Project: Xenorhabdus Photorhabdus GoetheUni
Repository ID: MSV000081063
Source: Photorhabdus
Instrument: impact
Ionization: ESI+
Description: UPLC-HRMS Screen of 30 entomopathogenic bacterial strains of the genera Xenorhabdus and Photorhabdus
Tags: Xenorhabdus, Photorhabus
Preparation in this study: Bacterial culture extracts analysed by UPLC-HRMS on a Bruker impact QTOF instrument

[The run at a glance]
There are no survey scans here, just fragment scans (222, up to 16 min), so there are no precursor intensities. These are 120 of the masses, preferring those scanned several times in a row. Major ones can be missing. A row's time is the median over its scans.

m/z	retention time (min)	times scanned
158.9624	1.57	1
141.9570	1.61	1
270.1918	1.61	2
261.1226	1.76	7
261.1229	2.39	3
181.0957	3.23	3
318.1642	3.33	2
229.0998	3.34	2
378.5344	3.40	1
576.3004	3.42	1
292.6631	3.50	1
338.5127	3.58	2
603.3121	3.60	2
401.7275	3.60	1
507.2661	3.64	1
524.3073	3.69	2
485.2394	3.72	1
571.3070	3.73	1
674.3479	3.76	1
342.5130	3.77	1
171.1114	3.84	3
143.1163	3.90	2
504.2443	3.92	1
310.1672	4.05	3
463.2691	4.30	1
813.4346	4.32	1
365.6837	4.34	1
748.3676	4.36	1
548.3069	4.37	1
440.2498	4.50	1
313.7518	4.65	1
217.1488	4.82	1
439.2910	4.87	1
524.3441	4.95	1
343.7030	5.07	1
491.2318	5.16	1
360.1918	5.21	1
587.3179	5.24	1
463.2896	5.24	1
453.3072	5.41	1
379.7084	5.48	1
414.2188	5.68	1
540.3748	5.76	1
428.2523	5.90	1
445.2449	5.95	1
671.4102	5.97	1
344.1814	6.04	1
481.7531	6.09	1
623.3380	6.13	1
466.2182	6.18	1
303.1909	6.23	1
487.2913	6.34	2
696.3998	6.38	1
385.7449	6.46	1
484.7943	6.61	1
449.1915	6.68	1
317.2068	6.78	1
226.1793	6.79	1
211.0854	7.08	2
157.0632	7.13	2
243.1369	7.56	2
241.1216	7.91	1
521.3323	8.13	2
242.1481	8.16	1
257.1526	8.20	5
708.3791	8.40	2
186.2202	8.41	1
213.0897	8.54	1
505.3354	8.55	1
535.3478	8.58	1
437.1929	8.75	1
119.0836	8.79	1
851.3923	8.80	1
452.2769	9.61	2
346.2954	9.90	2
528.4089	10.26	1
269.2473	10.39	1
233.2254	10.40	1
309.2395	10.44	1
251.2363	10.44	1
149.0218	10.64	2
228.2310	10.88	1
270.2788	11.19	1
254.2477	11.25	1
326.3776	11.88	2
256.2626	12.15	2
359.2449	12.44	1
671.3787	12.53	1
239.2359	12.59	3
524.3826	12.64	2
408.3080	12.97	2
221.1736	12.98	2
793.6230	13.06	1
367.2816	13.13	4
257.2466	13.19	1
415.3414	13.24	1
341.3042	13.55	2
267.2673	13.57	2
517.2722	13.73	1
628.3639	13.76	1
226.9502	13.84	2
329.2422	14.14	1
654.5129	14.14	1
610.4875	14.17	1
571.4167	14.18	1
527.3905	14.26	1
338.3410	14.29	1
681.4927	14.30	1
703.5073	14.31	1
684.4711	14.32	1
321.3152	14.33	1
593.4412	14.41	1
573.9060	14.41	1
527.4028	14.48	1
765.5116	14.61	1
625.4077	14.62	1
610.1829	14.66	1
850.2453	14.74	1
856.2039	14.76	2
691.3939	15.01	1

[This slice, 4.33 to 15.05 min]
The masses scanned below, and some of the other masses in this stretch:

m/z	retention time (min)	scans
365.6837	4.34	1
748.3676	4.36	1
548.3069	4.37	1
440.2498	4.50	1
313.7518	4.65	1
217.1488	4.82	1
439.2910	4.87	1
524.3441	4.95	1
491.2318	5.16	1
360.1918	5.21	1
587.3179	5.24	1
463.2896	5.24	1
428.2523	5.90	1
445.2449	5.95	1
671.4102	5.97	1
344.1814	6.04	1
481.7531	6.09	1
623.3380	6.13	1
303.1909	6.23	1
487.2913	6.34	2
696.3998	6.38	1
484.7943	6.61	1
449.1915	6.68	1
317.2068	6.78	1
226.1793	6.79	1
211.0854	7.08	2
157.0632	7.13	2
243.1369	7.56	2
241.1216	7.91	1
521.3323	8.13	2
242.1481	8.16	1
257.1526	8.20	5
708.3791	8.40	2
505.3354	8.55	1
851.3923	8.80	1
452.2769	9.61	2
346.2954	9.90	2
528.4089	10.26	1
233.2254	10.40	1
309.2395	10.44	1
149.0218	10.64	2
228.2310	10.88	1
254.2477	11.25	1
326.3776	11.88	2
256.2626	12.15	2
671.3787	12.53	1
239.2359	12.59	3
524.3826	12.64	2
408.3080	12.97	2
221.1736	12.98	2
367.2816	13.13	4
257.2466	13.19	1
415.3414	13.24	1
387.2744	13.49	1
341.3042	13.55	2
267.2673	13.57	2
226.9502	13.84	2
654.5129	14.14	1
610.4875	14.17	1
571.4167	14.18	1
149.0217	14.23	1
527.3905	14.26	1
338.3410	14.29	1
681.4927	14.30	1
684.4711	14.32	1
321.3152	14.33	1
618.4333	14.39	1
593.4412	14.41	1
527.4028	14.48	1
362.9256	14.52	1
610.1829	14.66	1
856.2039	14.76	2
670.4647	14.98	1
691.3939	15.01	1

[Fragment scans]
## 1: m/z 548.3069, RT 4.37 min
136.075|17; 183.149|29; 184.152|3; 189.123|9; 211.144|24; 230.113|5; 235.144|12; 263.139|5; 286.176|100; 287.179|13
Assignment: Composition C27H42N5O7+; not identified further. (p = 1.00). Class: Polypeptides.
Peaks:
m/z 136.075 C8H10NO+
m/z 183.149 C10H19N2O+
m/z 189.123 C8H17N2O3+

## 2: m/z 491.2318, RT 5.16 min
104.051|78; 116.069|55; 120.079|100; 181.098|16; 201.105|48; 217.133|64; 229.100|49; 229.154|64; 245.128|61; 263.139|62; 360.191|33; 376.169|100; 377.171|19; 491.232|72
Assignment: C24H35N4O5S+; most likely C24H34N4O5S as [M+H]+. No structure assigned. (p = 0.97).
Structure candidates for C24H34N4O5S [M+H]+, most likely first:
CSCCC(N)C(=O)N1CCCC1C(=O)NC(Cc1ccccc1)C(=O)N1CCCC1C(=O)O (in silico), p=22%
other, p=78%
Peaks:
m/z 104.051 C4H10NS+
m/z 116.069 C5H10NO2+
m/z 120.079 C8H10N+
m/z 201.105 C9H17N2OS+
m/z 491.232 C24H35N4O5S+ precursor

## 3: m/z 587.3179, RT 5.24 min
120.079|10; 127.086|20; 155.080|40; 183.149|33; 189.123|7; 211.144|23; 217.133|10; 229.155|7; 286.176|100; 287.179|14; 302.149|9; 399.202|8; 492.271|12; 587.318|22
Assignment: C29H43N6O7+; most likely C29H42N6O7 as [M+H]+. No structure assigned. (p = 0.96).
Structure candidates for C29H42N6O7 [M+H]+, most likely first:
CC(C)CC(NC(=O)C1CCCN1C(=O)C(Cc1ccccc1)NC(=O)C1CCCN1C(=O)CN)C(=O)NCC(=O)O (in silico), p=13%
CCC(C)C(NC(=O)C1CCCN1C(=O)C(Cc1ccccc1)NC(=O)C1CCCN1C(=O)CN)C(=O)NCC(=O)O (in silico), p=6%
other, p=81%
Peaks:
m/z 120.079 C8H10N+
m/z 127.086 C6H11N2O+
m/z 155.080 C7H11N2O2+
m/z 183.149 C10H19N2O+
m/z 189.123 C8H17N2O3+
m/z 217.133 C13H17N2O+
m/z 492.271 C25H38N3O7+ loss of C4H5N3
m/z 587.318 C29H43N6O7+ precursor

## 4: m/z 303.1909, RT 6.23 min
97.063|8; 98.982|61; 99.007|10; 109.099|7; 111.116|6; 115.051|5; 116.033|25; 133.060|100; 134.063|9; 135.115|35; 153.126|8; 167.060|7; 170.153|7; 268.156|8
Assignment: C14H27N2O5+; most likely C14H26N2O5 as [M+H]+. No structure assigned. (p = 0.94).
Peaks:
m/z 97.063 C6H9O+
m/z 99.007 C4H3O3+
m/z 109.099 C8H13+
m/z 111.116 C8H15+
m/z 115.051 C4H7N2O2+
m/z 116.033 C4H6NO3+
m/z 133.060 C4H9N2O3+
m/z 135.115 C10H15+
m/z 153.126 C10H17O+
m/z 170.153 C10H20NO+

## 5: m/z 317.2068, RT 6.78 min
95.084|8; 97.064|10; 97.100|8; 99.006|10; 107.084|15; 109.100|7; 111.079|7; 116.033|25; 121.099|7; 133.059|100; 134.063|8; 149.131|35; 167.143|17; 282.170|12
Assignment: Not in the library, but it fragments like FA 11:1 amide of asparagine offset by +18.0106 = +H2O. That gives C15H29N2O5+. The formula is firmer than the structure.
Peaks:
m/z 95.084 C7H11+
m/z 97.064 C6H9O+
m/z 99.006 C4H3O3+
m/z 107.084 C8H11+
m/z 111.079 C7H11O+
m/z 116.033 C4H6NO3+
m/z 121.099 C9H13+
m/z 133.059 C4H9N2O3+
m/z 149.131 C11H17+
m/z 167.143 C11H19O+
m/z 282.170 C15H24NO4+ loss of H2O + NH3

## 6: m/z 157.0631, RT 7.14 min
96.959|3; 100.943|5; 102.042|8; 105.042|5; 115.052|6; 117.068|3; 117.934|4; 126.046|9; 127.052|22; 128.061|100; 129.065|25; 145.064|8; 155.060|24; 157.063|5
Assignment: Composition C11H9O+; not identified further. (p = 1.00).
Peaks:
m/z 115.052 C9H7+ loss of C2H2O
m/z 127.052 C10H7+ loss of CH2O

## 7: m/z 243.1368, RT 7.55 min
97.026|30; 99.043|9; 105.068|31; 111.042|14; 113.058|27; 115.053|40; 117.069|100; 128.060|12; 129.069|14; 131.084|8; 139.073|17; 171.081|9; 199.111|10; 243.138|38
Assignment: Composition C16H19O2+; not identified further. (p = 0.99).
Peaks:
m/z 97.026 C5H5O2+
m/z 99.043 C5H7O2+
m/z 105.068 C8H9+
m/z 111.042 C6H7O2+
m/z 113.058 C6H9O2+
m/z 115.053 C9H7+
m/z 117.069 C9H9+
m/z 129.069 C10H9+
m/z 131.084 C10H11+
m/z 139.073 C8H11O2+
m/z 199.111 C14H15O+ loss of C2H4O
m/z 243.138 C16H19O2+ precursor

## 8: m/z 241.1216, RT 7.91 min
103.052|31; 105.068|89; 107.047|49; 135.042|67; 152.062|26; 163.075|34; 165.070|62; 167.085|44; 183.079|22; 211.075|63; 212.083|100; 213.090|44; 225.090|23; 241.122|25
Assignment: Level 4: C16H17O2+.
Peaks:
m/z 103.052 C8H7+
m/z 105.068 C8H9+
m/z 107.047 C7H7O+
m/z 135.042 C8H7O2+
m/z 163.075 C10H11O2+ loss of C6H6
m/z 165.070 C13H9+ loss of C3H8O2
m/z 167.085 C13H11+ loss of C3H6O2
m/z 183.079 C13H11O+ loss of C3H6O
m/z 211.075 C14H11O2+ loss of C2H6
m/z 213.090 C14H13O2+ loss of C2H4
m/z 225.090 C15H13O2+ loss of CH4
m/z 241.122 C16H17O2+ precursor

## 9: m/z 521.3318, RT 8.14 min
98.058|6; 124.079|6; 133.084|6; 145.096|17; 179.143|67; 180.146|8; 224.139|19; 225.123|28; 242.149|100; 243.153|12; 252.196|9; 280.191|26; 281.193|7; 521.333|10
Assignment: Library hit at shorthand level: *N=C(C(=O)NC1CC(O)CCNC(=O)C=CC(C)NC1=O)C(C)O with * = one 12:1 acyl chain | C27H44N4O6 | [M+H]+.
Peaks:
m/z 145.096 C6H13N2O2+
m/z 179.143 C12H19O+
m/z 252.196 C15H26NO2+
m/z 521.333 C27H45N4O6+ precursor

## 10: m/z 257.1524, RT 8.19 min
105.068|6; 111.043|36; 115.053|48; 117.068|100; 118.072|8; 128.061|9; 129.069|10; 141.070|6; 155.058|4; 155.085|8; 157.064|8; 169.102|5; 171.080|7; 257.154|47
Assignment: Best ion formula, uncertain: C17H21O2+. This ion alone may not settle the call. (p = 0.67).
Peaks:
m/z 105.068 C8H9+
m/z 111.043 C6H7O2+
m/z 115.053 C9H7+
m/z 117.068 C9H9+
m/z 129.069 C10H9+
m/z 141.070 C11H9+
m/z 155.085 C12H11+
m/z 157.064 C11H9O+
m/z 171.080 C12H11O+ loss of C5H10O
m/z 257.154 C17H21O2+ precursor

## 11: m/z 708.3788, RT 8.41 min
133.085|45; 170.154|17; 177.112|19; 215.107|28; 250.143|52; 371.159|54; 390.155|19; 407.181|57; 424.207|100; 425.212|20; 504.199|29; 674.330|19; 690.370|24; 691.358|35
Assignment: Level 4: C38H48F3N7O3 | [M+H]+.
Peaks:
m/z 170.154 C10H20NO+
m/z 674.330 C37H43F3N7O2+
m/z 690.370 C38H47F3N7O2+ loss of H2O
m/z 691.358 C38H46F3N6O3+ loss of NH3

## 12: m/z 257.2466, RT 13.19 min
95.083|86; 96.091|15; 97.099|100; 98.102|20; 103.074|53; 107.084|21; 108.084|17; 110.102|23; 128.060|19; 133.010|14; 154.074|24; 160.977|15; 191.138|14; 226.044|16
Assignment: A weak lead: FA 15:0 methyl ester, C16H32O2, [M+H]+. (p = 0.52).
Peaks:
m/z 95.083 C7H11+
m/z 97.099 C7H13+
m/z 103.074 C5H11O2+
m/z 107.084 C8H11+

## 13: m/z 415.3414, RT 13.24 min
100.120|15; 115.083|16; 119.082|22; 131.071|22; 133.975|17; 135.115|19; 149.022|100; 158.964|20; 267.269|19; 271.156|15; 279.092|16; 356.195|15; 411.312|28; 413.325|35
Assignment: Best ion formula, uncertain: C24H47O5+. A better scan would help confirm this. Some main peaks are unassigned, so the spectrum may be mixed.

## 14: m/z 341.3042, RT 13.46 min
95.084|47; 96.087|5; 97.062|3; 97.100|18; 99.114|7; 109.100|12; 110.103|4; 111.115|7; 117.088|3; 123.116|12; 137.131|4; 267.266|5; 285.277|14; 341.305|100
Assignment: Best ion formula, uncertain: C21H41O3+. (p = 0.80).
Peaks:
m/z 95.084 C7H11+
m/z 97.062 C6H9O+
m/z 97.100 C7H13+
m/z 99.114 C7H15+
m/z 109.100 C8H13+
m/z 111.115 C8H15+
m/z 123.116 C9H15+
m/z 137.131 C10H17+
m/z 267.266 C18H35O+ loss of C3H6O2
m/z 285.277 C18H37O2+ loss of C3H4O
m/z 341.305 C21H41O3+ precursor

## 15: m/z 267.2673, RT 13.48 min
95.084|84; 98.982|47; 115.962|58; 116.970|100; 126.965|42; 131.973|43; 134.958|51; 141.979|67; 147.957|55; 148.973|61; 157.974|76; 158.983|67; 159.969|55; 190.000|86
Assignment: Best ion formula, uncertain: C18H35O+. A better scan would help confirm this. Some main peaks are unassigned, so the spectrum may be mixed.

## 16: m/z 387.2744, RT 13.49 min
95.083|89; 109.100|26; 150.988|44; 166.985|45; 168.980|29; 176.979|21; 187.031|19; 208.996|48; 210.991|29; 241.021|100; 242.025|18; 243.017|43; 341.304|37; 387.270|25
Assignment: Not annotated.

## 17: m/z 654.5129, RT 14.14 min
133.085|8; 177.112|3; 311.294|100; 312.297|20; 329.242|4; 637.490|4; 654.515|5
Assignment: Likely CCCCCCCCCCCCCCCCCC(=O)OCCOCCOCCOCCOCCOCCOCCOCCO or a close isomer (C34H68O10, [M+NH4]+). (p = 0.73). Class: Fatty Acyls.
Peaks:
m/z 311.294 C20H39O2+
m/z 329.242 C22H33O2+
m/z 654.515 C34H72NO10+ precursor

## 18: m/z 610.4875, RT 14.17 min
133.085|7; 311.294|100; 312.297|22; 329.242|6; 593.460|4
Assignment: Tentatively CCCCCCCCCCCCCCCCCC(=O)OCCOCCOCCOCCOCCOCCOCCO or a related isomer (C32H64O9, [M+NH4]+). (p = 0.58). Class: Fatty Acyls.
Peaks:
m/z 311.294 C20H39O2+
m/z 329.242 C22H33O2+
m/z 593.460 C32H65O9+ loss of NH3

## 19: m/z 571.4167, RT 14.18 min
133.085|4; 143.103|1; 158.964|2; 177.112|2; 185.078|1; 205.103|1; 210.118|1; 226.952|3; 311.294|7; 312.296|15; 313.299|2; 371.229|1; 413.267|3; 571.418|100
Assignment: C30H60NaO8+; most likely C30H60O8 as [M+Na]+. No structure assigned. (p = 0.73).
Structure candidates for C30H60O8 [M+Na]+, most likely first:
CCCCCCCCCCCCCCCCCC(=O)OCCOCCOCCOCCOCCOCCO, p=34%
other, p=66%
Peaks:
m/z 205.103 C9H17O5+
m/z 311.294 C20H39O2+
m/z 571.418 C30H60NaO8+ precursor

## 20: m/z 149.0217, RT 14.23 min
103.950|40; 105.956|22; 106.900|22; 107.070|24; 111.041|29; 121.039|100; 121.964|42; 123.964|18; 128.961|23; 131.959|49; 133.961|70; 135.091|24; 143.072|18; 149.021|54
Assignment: Best ion formula, uncertain: C8H5O3+. A better scan would help confirm this. Some main peaks are unassigned, so the spectrum may be mixed.

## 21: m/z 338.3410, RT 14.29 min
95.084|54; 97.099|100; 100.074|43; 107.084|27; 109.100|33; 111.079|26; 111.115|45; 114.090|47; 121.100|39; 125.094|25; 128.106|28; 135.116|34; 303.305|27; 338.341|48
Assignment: C22H43NO, [M+H]+: FA 22:1 amide or an isomer (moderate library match).
Peaks:
m/z 95.084 C7H11+
m/z 97.099 C7H13+
m/z 100.074 C5H10NO+
m/z 107.084 C8H11+
m/z 109.100 C8H13+
m/z 111.115 C8H15+
m/z 114.090 C6H12NO+
m/z 121.100 C9H13+
m/z 125.094 C8H13O+
m/z 128.106 C7H14NO+
m/z 135.116 C10H15+
m/z 303.305 C22H39+ loss of H2O + NH3
m/z 338.341 C22H44NO+ precursor

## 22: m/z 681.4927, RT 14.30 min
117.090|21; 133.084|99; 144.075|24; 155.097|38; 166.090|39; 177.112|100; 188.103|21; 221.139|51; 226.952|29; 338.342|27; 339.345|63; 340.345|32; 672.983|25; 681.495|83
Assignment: Not annotated.

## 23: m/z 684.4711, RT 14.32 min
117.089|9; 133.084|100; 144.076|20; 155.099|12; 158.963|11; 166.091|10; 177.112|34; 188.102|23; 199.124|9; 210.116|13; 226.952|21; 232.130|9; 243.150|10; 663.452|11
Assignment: No confident match or formula.

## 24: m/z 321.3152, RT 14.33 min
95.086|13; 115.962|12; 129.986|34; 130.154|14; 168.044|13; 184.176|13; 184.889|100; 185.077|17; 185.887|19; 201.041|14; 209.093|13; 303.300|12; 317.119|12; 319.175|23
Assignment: Elutes with scan 21, and together they fit one molecule, C22H43NO, as [M+H]+ there and [M+H-NH3]+ here. The ion is then C22H41O+.

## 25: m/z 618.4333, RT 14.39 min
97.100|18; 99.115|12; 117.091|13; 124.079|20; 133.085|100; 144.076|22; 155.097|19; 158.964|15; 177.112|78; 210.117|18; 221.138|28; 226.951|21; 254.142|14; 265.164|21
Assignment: Low-mass fragments fit 99.115 C7H15+, 97.100 C7H13+.

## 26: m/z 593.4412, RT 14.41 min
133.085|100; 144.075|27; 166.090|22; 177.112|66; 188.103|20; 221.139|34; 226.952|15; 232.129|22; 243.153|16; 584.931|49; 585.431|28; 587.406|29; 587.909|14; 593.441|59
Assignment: Unassigned.

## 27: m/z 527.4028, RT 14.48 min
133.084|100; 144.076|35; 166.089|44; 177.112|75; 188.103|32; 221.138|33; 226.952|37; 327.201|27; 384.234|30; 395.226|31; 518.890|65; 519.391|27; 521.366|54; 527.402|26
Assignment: No confident match or formula.

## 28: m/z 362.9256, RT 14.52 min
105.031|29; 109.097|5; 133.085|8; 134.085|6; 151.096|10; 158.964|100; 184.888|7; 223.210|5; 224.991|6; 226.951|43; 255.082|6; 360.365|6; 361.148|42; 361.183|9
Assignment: Likely salt cluster ion. A better scan would help confirm this. (p = 0.70)

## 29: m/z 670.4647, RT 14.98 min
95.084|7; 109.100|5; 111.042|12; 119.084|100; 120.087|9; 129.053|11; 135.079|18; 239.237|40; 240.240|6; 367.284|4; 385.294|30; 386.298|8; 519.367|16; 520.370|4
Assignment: Best ion formula, uncertain: C40H64NO7+. (p = 0.85).
Peaks:
m/z 95.084 C7H11+
m/z 109.100 C8H13+
m/z 111.042 C6H7O2+
m/z 119.084 C9H11+
m/z 129.053 C6H9O3+
m/z 135.079 C9H11O+
m/z 239.237 C16H31O+
m/z 519.367 C31H51O6+

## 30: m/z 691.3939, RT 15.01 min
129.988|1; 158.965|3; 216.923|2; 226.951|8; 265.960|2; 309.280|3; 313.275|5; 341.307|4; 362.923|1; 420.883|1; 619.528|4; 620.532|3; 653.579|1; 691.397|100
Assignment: Best ion formula, uncertain: C40H60KO7+. This ion alone may not settle the call.

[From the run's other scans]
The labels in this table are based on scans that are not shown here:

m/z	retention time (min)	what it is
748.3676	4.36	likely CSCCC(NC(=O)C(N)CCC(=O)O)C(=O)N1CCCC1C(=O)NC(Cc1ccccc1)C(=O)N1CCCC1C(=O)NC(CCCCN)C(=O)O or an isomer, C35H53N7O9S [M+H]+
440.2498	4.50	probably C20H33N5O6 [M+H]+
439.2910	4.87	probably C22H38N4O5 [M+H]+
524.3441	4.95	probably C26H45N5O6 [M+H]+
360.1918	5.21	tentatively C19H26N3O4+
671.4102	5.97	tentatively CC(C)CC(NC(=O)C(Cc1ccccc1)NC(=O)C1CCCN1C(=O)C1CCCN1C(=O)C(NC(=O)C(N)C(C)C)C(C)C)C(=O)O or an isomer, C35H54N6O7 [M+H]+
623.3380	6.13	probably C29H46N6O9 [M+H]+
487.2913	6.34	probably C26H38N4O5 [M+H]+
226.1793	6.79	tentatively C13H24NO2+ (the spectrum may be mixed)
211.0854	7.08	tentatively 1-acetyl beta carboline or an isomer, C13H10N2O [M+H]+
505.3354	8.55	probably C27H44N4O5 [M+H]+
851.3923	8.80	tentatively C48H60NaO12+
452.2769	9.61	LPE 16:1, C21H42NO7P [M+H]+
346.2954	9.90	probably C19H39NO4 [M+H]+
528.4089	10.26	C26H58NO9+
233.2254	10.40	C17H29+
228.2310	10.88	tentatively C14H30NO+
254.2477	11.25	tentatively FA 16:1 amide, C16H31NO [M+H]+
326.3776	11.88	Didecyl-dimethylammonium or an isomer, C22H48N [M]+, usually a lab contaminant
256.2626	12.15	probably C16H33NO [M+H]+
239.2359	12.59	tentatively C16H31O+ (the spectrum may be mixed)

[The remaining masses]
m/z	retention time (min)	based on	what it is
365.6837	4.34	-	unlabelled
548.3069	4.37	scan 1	C27H42N5O7+
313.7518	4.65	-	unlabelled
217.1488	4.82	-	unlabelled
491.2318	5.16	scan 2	probably C24H34N4O5S [M+H]+
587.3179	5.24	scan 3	probably C29H42N6O7 [M+H]+
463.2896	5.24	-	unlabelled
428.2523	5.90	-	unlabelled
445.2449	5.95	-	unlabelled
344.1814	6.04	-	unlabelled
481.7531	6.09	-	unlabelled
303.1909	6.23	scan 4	probably C14H26N2O5 [M+H]+
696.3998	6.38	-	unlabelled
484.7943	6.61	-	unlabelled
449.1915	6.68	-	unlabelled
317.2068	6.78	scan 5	C15H29N2O5+
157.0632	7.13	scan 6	C11H9O+
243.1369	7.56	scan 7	C16H19O2+
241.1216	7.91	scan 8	C16H17O2+
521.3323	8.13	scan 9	probably C27H44N4O6 [M+H]+
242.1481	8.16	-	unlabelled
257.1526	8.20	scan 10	tentatively C17H21O2+
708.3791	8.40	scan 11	probably C38H48F3N7O3 [M+H]+
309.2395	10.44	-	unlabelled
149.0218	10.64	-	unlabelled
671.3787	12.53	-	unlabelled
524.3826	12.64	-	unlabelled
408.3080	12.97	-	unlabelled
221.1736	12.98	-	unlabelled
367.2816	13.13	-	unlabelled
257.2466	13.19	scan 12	tentatively FA 15:0 methyl ester, C16H32O2 [M+H]+
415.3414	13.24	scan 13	tentatively C24H47O5+ (the spectrum may be mixed)
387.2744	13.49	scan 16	unlabelled
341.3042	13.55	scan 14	tentatively C21H41O3+
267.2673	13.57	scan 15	tentatively C18H35O+ (the spectrum may be mixed)
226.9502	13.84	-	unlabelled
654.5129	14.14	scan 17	likely CCCCCCCCCCCCCCCCCC(=O)OCCOCCOCCOCCOCCOCCOCCOCCO or an isomer, C34H68O10 [M+NH4]+, usually a lab contaminant
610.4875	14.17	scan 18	tentatively CCCCCCCCCCCCCCCCCC(=O)OCCOCCOCCOCCOCCOCCOCCO or an isomer, C32H64O9 [M+NH4]+, usually a lab contaminant
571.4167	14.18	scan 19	probably C30H60O8 [M+Na]+
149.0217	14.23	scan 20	tentatively C8H5O3+ (the spectrum may be mixed)
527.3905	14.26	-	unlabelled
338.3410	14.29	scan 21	tentatively FA 22:1 amide or an isomer, C22H43NO [M+H]+, usually a lab contaminant
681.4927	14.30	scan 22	unlabelled
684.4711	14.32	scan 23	unlabelled
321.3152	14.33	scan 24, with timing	probably [M+H-NH3]+ of the molecule that gives 338.3410 (tentatively FA 22:1 amide or an isomer), usually a lab contaminant
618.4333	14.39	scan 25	unlabelled
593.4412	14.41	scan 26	unlabelled
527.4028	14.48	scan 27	unlabelled
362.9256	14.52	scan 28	probably a salt cluster ion
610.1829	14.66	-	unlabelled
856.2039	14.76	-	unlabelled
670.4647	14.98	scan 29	tentatively C40H64NO7+
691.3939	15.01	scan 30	tentatively C40H60KO7+

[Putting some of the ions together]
- At 14.29 min, 2 masses probably come from one molecule, tentatively FA 22:1 amide or an isomer (C22H43NO), usually a lab contaminant: 338.3410 [M+H]+ and 321.3152 [M+H-NH3]+.